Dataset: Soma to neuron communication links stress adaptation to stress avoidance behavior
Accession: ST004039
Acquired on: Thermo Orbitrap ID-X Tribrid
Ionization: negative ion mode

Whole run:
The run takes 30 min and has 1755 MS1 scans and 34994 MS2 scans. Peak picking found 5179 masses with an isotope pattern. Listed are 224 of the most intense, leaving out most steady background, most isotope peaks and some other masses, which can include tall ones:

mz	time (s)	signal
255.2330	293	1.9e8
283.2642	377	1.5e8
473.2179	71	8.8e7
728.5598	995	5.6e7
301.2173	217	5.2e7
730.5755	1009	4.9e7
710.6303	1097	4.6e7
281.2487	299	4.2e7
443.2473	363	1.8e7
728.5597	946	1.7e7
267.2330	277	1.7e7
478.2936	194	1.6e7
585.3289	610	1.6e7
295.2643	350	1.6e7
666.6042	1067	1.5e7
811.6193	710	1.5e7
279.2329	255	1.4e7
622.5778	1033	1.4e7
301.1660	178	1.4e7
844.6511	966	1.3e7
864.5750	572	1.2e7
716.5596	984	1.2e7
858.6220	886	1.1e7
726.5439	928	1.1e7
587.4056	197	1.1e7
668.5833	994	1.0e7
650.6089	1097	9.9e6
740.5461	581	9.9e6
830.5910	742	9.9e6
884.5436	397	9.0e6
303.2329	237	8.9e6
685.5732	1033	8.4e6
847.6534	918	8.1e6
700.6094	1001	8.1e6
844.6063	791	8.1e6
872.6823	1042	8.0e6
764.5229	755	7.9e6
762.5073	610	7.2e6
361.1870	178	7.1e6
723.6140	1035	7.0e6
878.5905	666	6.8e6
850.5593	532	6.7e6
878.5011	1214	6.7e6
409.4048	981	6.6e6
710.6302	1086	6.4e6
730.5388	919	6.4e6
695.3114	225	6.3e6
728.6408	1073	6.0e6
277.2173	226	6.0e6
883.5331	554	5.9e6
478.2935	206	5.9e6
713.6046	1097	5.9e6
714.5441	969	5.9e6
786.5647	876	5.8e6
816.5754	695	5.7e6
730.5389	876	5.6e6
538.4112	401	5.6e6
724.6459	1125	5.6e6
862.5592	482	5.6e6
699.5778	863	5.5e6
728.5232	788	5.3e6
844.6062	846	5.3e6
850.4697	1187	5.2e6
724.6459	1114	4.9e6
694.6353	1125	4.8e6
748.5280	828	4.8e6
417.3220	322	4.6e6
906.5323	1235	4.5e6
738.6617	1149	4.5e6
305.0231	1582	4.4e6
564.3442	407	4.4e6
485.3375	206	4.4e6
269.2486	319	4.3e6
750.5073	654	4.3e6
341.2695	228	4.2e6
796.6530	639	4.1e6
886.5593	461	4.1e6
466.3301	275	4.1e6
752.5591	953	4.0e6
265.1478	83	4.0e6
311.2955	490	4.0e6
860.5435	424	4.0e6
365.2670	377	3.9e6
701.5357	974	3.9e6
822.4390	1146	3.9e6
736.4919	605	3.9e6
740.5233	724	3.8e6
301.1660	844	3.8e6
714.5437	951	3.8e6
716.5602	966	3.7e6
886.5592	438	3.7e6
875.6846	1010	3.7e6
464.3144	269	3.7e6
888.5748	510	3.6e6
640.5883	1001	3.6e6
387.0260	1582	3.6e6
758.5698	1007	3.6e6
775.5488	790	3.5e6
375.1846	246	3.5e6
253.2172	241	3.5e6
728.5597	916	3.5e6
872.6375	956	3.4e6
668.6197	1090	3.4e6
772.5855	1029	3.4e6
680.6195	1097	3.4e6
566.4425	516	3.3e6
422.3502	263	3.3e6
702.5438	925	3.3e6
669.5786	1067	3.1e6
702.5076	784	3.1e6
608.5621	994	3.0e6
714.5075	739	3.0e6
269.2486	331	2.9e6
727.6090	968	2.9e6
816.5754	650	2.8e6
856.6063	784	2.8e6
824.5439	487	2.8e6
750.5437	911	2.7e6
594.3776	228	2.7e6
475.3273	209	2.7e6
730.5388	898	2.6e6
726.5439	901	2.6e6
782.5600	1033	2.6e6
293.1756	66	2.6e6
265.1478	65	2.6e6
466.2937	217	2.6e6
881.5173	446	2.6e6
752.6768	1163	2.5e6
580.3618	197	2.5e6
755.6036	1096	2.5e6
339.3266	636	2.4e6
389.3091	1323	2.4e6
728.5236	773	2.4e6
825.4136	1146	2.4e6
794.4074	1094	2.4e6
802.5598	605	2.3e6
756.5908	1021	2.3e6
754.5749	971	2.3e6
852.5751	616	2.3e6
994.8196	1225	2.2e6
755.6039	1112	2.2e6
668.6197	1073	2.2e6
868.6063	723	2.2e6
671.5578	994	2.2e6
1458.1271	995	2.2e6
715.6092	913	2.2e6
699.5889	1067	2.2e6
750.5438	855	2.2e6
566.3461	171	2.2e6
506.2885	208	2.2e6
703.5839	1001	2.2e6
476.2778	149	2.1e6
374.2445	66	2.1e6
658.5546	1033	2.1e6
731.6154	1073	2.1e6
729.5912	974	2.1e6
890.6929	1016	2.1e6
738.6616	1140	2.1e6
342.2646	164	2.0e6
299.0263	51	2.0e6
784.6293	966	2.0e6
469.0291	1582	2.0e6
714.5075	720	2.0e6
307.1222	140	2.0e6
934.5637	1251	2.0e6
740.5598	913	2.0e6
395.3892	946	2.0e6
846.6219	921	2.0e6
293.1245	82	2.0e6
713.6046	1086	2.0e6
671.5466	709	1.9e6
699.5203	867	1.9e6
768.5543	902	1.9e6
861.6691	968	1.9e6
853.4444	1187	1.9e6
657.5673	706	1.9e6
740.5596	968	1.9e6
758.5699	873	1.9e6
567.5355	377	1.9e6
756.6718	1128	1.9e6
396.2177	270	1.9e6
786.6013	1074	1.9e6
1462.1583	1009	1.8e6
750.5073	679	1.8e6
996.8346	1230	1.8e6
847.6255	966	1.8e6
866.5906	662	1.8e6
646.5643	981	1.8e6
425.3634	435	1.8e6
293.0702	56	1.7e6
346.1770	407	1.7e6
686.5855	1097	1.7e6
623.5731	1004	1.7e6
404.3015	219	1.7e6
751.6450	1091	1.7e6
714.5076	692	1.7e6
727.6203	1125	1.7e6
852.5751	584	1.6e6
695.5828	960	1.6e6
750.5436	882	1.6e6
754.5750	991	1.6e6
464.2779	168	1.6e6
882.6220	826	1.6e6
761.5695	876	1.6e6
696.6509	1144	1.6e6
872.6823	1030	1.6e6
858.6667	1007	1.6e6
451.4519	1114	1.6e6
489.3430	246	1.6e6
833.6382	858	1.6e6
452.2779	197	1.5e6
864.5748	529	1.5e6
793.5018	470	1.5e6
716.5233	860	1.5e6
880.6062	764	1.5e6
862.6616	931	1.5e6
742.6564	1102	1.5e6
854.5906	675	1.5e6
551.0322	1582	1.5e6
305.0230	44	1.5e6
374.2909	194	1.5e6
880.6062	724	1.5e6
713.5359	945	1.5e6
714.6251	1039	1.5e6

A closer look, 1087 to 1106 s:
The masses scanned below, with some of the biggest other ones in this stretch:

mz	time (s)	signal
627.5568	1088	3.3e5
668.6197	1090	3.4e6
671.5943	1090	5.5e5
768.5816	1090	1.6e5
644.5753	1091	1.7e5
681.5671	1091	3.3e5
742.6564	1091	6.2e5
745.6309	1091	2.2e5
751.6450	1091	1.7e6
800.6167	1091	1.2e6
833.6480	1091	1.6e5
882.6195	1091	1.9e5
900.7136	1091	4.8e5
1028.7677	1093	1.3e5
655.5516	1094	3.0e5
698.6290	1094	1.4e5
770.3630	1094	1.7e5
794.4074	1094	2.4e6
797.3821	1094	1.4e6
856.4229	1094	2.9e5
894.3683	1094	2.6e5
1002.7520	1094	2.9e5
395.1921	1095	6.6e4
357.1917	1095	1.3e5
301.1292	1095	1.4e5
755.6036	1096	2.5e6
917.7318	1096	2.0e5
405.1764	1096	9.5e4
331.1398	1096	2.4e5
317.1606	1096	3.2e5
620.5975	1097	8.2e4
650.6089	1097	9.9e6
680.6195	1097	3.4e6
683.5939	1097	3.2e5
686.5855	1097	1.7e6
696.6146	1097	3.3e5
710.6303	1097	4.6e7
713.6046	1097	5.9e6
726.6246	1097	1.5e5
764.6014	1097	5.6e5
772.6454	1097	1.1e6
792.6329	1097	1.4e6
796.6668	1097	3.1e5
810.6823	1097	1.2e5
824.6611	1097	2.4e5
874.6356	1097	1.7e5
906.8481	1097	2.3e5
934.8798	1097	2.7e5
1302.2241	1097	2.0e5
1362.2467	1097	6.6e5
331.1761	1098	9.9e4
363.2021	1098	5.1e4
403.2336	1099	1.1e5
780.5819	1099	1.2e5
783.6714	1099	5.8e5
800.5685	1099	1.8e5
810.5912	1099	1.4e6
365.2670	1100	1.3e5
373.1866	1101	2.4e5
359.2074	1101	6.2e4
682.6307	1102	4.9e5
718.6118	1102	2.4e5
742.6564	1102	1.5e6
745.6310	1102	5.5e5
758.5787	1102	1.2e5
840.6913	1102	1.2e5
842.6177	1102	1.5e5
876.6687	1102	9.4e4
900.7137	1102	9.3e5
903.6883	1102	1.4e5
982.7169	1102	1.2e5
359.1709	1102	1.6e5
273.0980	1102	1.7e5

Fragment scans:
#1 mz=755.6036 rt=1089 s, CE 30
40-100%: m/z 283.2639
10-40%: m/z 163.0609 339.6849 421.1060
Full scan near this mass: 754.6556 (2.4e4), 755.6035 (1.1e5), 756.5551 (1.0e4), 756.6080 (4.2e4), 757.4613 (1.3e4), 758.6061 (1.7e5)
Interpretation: Assigned ions: 283.2639 C18H35O2-, 163.0609 C6H11O5-. Best ion formula, uncertain: C44H83O9-.

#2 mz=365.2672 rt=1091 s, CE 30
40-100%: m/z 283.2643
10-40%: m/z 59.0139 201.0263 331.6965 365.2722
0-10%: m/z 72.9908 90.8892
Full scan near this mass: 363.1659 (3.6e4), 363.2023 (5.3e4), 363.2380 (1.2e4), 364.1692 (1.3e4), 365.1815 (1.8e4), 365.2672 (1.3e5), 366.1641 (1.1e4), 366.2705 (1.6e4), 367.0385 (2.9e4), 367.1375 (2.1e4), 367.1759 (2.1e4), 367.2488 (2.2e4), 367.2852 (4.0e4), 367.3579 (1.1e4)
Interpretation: Best ion formula, uncertain: C20H38NaO4-. Another ion of the same compound would help confirm this.

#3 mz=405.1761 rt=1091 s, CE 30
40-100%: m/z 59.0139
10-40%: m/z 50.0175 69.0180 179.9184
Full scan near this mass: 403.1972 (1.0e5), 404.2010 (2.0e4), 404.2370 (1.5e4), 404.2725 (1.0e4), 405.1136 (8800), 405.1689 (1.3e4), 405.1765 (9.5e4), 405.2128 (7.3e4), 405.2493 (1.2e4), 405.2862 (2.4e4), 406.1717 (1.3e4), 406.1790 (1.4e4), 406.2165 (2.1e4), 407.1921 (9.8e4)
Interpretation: Best ion formula, uncertain: C18H29O10-. The spectrum may be mixed.

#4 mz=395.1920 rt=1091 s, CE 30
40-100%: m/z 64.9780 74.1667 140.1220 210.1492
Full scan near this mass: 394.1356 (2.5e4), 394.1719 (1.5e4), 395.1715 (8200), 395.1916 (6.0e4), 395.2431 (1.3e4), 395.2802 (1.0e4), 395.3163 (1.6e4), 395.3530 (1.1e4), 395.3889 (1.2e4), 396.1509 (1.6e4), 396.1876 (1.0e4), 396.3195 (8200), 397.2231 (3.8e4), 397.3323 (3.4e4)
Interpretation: Best ion formula, uncertain: C17H31O10-. Another ion of the same compound would help confirm this. Some main peaks are unassigned, so the spectrum may be mixed. The spectrum may be mixed.

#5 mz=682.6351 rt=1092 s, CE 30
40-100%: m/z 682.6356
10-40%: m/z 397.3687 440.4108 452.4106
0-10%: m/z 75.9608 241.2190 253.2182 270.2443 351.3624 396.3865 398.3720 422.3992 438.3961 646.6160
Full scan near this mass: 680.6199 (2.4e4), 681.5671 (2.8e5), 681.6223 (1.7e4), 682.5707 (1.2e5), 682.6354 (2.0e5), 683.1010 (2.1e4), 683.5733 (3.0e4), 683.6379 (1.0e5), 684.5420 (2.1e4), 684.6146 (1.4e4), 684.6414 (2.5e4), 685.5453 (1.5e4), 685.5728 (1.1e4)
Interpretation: Composition C42H84NO5-; not identified further. Likely class: Sphingolipids.

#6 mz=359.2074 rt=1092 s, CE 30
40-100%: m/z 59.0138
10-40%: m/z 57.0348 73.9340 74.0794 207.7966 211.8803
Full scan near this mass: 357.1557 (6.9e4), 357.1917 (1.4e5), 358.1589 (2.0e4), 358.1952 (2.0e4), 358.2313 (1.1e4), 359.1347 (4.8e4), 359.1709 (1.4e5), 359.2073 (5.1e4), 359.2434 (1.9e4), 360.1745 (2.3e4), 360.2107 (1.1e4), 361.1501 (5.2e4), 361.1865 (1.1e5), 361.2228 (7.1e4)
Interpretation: Best ion formula, uncertain: C18H31O7-. The spectrum may be mixed.

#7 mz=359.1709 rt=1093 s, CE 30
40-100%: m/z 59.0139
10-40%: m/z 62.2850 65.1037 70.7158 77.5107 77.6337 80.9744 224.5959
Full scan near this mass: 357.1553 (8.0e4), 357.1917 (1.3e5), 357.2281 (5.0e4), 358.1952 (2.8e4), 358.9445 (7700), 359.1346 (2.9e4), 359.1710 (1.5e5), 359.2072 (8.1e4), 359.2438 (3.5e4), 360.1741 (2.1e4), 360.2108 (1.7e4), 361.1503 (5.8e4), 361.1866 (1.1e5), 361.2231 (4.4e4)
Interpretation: Composition C17H27O8-; not identified further. A better scan would help confirm this. Some main peaks are unassigned, so the spectrum may be mixed.

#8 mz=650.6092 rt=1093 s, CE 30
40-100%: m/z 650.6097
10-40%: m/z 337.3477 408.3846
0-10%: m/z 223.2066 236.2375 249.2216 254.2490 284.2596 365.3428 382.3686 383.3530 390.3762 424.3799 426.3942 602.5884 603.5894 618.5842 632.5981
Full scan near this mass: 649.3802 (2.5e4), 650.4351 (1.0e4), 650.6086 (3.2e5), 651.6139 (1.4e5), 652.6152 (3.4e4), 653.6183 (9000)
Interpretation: Composition C41H80NO4-; not identified further.

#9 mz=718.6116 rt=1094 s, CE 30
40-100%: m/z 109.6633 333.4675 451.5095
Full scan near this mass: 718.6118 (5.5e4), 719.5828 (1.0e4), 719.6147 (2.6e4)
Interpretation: Composition C42H85ClNO5-; not identified further. A better scan would help confirm this. Some main peaks are unassigned, so the spectrum may be mixed.

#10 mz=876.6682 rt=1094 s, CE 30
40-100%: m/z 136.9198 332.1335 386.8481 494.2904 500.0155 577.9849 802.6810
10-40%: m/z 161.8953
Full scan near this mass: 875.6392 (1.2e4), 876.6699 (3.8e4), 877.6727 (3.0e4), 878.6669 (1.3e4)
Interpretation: Best ion formula, uncertain: C48H95NO10P-. Some main peaks are unassigned, so the spectrum may be mixed.

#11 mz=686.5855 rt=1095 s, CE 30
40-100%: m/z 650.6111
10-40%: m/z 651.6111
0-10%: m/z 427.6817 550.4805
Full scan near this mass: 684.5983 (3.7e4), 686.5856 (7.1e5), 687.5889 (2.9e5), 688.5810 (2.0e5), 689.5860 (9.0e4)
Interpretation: Appears at about the same time as scan 8, and the two masses fit one molecule, C41H81NO4, as [M-H]- there and [M+Cl]- here. The ion is then C41H81ClNO4-.

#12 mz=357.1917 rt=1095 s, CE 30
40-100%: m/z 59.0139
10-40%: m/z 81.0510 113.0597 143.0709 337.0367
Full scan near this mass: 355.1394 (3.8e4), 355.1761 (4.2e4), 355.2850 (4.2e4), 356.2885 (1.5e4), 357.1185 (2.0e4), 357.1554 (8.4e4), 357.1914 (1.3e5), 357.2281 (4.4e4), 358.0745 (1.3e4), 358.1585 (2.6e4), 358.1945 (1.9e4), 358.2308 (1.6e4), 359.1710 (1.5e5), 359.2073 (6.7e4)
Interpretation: Composition C18H29O7-; not identified further.

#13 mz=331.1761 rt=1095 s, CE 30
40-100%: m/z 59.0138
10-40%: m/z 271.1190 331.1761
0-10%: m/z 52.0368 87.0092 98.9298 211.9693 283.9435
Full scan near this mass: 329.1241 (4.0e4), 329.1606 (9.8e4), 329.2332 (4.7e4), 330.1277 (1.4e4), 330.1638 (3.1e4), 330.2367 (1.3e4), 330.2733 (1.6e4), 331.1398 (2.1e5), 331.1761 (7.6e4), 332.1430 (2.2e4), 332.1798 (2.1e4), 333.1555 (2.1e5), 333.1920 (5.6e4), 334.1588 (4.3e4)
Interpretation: Fragment formulas: 271.1190 C13H19O6-, 59.0138 C2H3O2-. Composition C16H27O7-; not identified further.

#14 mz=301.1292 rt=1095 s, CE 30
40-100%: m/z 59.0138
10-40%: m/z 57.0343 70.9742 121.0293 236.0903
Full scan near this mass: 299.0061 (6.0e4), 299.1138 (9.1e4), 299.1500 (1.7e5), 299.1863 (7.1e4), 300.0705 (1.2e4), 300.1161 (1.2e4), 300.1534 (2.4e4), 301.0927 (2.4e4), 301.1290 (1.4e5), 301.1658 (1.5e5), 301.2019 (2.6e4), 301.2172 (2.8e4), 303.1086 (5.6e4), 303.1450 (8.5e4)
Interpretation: Peaks explained: 121.0293 C7H5O2-, 59.0138 C2H3O2-, 57.0343 C3H5O-. Composition C14H21O7-; not identified further.

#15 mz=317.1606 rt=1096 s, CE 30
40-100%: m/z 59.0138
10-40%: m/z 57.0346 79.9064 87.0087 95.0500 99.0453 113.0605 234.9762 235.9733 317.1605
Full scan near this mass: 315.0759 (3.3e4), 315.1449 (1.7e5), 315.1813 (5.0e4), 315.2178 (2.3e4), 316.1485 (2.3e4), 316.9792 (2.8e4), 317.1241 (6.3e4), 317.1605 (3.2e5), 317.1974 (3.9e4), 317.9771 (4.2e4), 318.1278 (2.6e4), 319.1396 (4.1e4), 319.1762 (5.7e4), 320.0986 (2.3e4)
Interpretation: Composition C15H25O7-; not identified further.

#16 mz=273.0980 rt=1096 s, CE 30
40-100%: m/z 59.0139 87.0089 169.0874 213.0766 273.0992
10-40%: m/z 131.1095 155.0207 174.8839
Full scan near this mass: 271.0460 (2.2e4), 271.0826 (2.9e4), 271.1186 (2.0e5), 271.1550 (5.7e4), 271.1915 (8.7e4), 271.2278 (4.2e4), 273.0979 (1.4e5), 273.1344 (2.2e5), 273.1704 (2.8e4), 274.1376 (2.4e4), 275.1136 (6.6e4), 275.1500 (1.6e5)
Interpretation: Composition C12H17O7-; not identified further.

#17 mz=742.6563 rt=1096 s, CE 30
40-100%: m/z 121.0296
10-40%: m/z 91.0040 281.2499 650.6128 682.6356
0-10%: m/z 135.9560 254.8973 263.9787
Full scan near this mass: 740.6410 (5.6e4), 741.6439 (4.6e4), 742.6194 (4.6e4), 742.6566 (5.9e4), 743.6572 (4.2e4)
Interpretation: Assigned product ions: 682.6356 C42H84NO5-, 121.0296 C7H5O2-, 91.0040 C2H3O4-. [M+CH3COO]- of Cer 42:0;O4, C42H85NO5.

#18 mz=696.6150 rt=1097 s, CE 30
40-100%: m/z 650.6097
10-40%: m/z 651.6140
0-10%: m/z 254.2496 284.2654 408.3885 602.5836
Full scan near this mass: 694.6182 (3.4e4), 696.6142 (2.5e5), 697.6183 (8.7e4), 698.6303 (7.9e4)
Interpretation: Elutes with scan 8, and together they fit one molecule, C41H81NO4, as [M-H]- there and [M+HCOO]- here. That would make the ion C42H82NO6-.

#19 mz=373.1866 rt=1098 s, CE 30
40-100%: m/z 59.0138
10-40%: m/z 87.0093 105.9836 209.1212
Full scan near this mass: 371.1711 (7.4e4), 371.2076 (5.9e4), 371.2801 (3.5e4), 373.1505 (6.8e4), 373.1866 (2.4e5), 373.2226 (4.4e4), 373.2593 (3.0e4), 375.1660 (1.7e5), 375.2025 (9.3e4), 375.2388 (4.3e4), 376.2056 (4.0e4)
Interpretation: Fragments: 87.0093 C3H3O3-, 59.0138 C2H3O2-. Composition C18H29O8-; not identified further.

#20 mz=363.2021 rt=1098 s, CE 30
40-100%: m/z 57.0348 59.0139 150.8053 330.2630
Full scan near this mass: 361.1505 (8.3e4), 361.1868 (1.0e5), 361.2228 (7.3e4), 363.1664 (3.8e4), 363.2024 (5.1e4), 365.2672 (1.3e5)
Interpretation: Composition C17H31O8-; not identified further.

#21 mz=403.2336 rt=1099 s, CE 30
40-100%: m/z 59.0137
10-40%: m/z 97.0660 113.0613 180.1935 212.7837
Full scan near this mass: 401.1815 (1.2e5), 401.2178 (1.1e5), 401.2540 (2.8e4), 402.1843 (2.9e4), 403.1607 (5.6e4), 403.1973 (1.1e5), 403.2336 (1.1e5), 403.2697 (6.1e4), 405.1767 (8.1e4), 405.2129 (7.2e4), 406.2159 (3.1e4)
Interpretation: Composition C20H35O8-; not identified further.

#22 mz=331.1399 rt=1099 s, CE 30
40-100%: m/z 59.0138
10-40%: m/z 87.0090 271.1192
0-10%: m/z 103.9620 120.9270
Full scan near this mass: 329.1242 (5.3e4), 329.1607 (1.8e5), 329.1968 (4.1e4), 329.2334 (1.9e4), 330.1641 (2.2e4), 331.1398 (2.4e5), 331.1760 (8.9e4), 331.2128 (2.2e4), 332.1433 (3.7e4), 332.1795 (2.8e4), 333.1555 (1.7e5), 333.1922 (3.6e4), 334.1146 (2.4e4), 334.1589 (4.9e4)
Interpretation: Composition C15H23O8-; not identified further.

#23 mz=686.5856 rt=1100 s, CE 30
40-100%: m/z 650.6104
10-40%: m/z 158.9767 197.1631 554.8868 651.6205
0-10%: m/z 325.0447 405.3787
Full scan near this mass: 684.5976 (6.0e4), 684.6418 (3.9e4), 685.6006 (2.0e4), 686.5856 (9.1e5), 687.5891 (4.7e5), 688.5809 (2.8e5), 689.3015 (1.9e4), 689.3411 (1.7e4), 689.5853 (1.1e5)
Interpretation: Comes out with scan 8, and the two masses fit one molecule, C41H81NO4, as [M-H]- there and [M+Cl]- here. The ion is then C41H81ClNO4-.

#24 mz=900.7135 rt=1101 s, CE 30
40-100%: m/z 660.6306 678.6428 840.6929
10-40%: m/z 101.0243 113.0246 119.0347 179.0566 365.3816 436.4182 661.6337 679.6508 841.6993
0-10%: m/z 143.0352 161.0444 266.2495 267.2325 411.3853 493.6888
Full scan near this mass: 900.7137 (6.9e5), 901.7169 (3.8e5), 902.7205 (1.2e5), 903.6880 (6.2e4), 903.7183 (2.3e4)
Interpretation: Fragments: 840.6929 C49H94NO9-, 678.6428 C43H84NO4-, 660.6306 C43H82NO3-, 119.0347 C4H7O4-. C51H98NO11-; most likely C49H95NO9 as [M+CH3COO]-. No structure assigned.

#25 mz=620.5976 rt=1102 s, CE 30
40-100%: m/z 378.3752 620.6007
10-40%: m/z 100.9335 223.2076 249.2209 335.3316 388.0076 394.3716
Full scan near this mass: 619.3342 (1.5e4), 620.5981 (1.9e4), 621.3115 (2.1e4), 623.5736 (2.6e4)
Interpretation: Fragment formulas: 378.3752 C25H48NO-, 335.3316 C23H43O-. Likely the lipid Cer 40:1;O2 (C40H79NO3, [M-H]-). The spectrum may be mixed.

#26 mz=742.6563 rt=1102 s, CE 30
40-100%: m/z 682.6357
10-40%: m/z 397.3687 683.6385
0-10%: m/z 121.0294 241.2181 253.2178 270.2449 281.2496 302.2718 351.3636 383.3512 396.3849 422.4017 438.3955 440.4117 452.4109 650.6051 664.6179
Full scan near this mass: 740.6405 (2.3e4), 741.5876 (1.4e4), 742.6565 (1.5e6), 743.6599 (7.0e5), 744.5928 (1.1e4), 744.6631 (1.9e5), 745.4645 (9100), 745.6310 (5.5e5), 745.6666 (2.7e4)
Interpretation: [M+CH3COO]- of Cer 42:0;O4, C42H85NO5.

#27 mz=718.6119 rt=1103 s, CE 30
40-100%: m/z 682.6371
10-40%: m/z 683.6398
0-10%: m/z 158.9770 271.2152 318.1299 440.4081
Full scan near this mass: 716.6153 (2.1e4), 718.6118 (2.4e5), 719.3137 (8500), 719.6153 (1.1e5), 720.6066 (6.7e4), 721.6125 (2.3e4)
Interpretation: Appears at about the same time as scan 17, and the two masses fit one molecule, C42H85NO5, as [M+CH3COO]- there and [M+Cl]- here. [M+Cl]- of Cer 42:0;O4, C42H85NO5.

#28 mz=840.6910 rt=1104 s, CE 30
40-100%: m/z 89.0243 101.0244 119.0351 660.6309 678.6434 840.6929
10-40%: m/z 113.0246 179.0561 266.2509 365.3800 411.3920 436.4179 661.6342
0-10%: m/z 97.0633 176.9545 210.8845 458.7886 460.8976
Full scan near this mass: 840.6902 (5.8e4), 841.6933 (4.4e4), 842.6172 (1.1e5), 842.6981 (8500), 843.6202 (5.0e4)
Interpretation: Elutes with scan 24, and the two masses fit one molecule, C49H95NO9, as [M+CH3COO]- there and [M-H]- here. That would make the ion C49H94NO9-.

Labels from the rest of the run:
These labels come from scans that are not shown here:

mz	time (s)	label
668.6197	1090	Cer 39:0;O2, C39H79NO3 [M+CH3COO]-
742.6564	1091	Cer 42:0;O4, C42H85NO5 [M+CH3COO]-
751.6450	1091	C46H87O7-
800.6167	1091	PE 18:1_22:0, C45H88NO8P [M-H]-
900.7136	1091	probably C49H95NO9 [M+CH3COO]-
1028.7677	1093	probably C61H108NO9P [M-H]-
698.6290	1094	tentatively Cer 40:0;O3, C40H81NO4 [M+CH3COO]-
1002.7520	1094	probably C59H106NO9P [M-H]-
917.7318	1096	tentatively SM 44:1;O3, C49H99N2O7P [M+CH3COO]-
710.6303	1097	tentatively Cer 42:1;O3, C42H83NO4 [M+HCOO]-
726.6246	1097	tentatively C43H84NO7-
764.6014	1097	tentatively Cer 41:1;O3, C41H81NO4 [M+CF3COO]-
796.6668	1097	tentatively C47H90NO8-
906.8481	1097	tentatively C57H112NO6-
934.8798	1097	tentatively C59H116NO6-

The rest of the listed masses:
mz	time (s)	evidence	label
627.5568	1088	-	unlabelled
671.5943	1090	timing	probably [M+NO3]- of the molecule that gives 668.6197 (Cer 39:0;O2)
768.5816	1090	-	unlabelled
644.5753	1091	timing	probably [M+Cl]- of the molecule that gives 668.6197 (Cer 39:0;O2)
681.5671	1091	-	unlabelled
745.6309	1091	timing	probably [M+NO3]- of the molecule that gives 742.6564 (Cer 42:0;O4)
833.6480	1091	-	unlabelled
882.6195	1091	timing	probably [M-H+CH3COONa]- of the molecule that gives 800.6167 (PE 18:1_22:0)
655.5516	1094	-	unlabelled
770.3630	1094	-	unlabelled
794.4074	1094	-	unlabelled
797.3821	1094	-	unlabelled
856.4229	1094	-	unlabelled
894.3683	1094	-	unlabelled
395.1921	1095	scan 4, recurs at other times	tentatively C17H31O10- (the spectrum may be mixed) (perhaps background, or a peak's tail)
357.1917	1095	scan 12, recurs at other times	C18H29O7- (perhaps background, or a peak's tail)
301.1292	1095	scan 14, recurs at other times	C14H21O7- (perhaps background, or a peak's tail)
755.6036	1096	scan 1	tentatively C44H83O9-
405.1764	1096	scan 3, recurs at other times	tentatively C18H29O10- (the spectrum may be mixed) (perhaps background, or a peak's tail)
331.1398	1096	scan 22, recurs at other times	C15H23O8- (perhaps background, or a peak's tail)
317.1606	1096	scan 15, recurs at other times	C15H25O7- (perhaps background, or a peak's tail)
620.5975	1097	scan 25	likely Cer 40:1;O2, C40H79NO3 [M-H]- (the spectrum may be mixed)
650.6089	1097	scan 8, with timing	probably [M-H]- of the molecule that gives 764.6014 (tentatively Cer 41:1;O3)
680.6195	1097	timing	probably [M-H]- of the molecule that gives 726.6246 (tentatively C42H83NO5)
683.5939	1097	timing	probably [M+NO3]- of the molecule that gives 620.5975 (likely Cer 40:1;O2)
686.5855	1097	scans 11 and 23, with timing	probably [M+Cl]- of the molecule that gives 764.6014 (tentatively Cer 41:1;O3)
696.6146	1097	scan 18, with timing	probably [M+HCOO]- of the molecule that gives 764.6014 (tentatively Cer 41:1;O3)
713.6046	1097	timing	probably [M+NO3]- of the molecule that gives 764.6014 (tentatively Cer 41:1;O3)
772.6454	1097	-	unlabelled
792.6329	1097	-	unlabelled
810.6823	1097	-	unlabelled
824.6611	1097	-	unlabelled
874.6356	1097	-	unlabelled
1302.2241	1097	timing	probably [2M-H]- of the molecule that gives 764.6014 (tentatively Cer 41:1;O3)
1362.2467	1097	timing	probably [2M-H]- of the molecule that gives 726.6246 (tentatively C42H83NO5)
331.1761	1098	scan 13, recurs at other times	C16H27O7- (perhaps background, or a peak's tail)
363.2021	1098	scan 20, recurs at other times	C17H31O8- (perhaps background, or a peak's tail)
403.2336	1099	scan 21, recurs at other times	C20H35O8- (perhaps background, or a peak's tail)
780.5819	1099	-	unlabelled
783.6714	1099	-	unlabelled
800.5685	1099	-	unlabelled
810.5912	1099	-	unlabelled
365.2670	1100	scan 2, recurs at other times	tentatively C20H38NaO4- (perhaps background, or a peak's tail)
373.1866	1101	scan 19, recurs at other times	C18H29O8- (perhaps background, or a peak's tail)
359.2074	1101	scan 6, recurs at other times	tentatively C18H31O7- (the spectrum may be mixed) (perhaps background, or a peak's tail)
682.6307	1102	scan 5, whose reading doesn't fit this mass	unlabelled
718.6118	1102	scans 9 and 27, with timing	probably [M+Cl]- of the molecule that gives 742.6564 (Cer 42:0;O4)
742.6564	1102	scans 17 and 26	Cer 42:0;O4, C42H85NO5 [M+CH3COO]-
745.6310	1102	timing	probably [M+NO3]- of the molecule that gives 742.6564 (Cer 42:0;O4)
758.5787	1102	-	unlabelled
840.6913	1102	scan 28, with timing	probably [M-H]- of the molecule that gives 900.7137 (C49H95NO9)
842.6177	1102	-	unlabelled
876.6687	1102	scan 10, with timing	tentatively C48H95NO10P- (the spectrum may be mixed), though it may just be [M+Cl]- of the molecule that gives 900.7137 (C49H95NO9)
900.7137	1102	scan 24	probably C49H95NO9 [M+CH3COO]-
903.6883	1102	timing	probably [M+NO3]- of the molecule that gives 900.7137 (C49H95NO9)
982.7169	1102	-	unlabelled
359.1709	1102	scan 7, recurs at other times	probably C17H27O8- (the spectrum may be mixed) (perhaps background, or a peak's tail)
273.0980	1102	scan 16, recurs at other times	C12H17O7- (perhaps background, or a peak's tail)

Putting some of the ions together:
- At 1090 s, 3 masses probably come from one molecule, Cer 39:0;O2 (C39H79NO3): 668.6197 [M+CH3COO]-, 644.5753 [M+Cl]- and 671.5943 [M+NO3]-.
- At 1091 s, 2 masses probably come from one molecule, PE 18:1_22:0 (C45H88NO8P): 800.6167 [M-H]- and 882.6195 [M-H+CH3COONa]-.
- At 1091 s, 2 masses probably come from one molecule, Cer 42:0;O4 (C42H85NO5): 742.6564 [M+CH3COO]- and 745.6309 [M+NO3]-.
- At 1097 s, 2 masses probably come from one molecule, likely Cer 40:1;O2 (C40H79NO3): 620.5975 [M-H]- and 683.5939 [M+NO3]-.
- At 1097 s, 6 masses probably come from one molecule, tentatively Cer 41:1;O3 (C41H81NO4): 764.6014 [M+CF3COO]-, 650.6089 [M-H]-, 696.6146 [M+HCOO]-, 686.5855 [M+Cl]-, 713.6046 [M+NO3]- and 1302.2241 [2M-H]-.
- At 1097 s, 3 masses probably come from one molecule, C42H83NO5: 726.6246 [M+HCOO]-, 680.6195 [M-H]- and 1362.2467 [2M-H]-.
- At 1102 s, 3 masses probably come from one molecule, Cer 42:0;O4 (C42H85NO5): 742.6564 [M+CH3COO]-, 718.6118 [M+Cl]- and 745.6310 [M+NO3]-.
- At 1102 s, 3 masses probably come from one molecule, C49H95NO9: 900.7137 [M+CH3COO]-, 840.6913 [M-H]- and 903.6883 [M+NO3]-.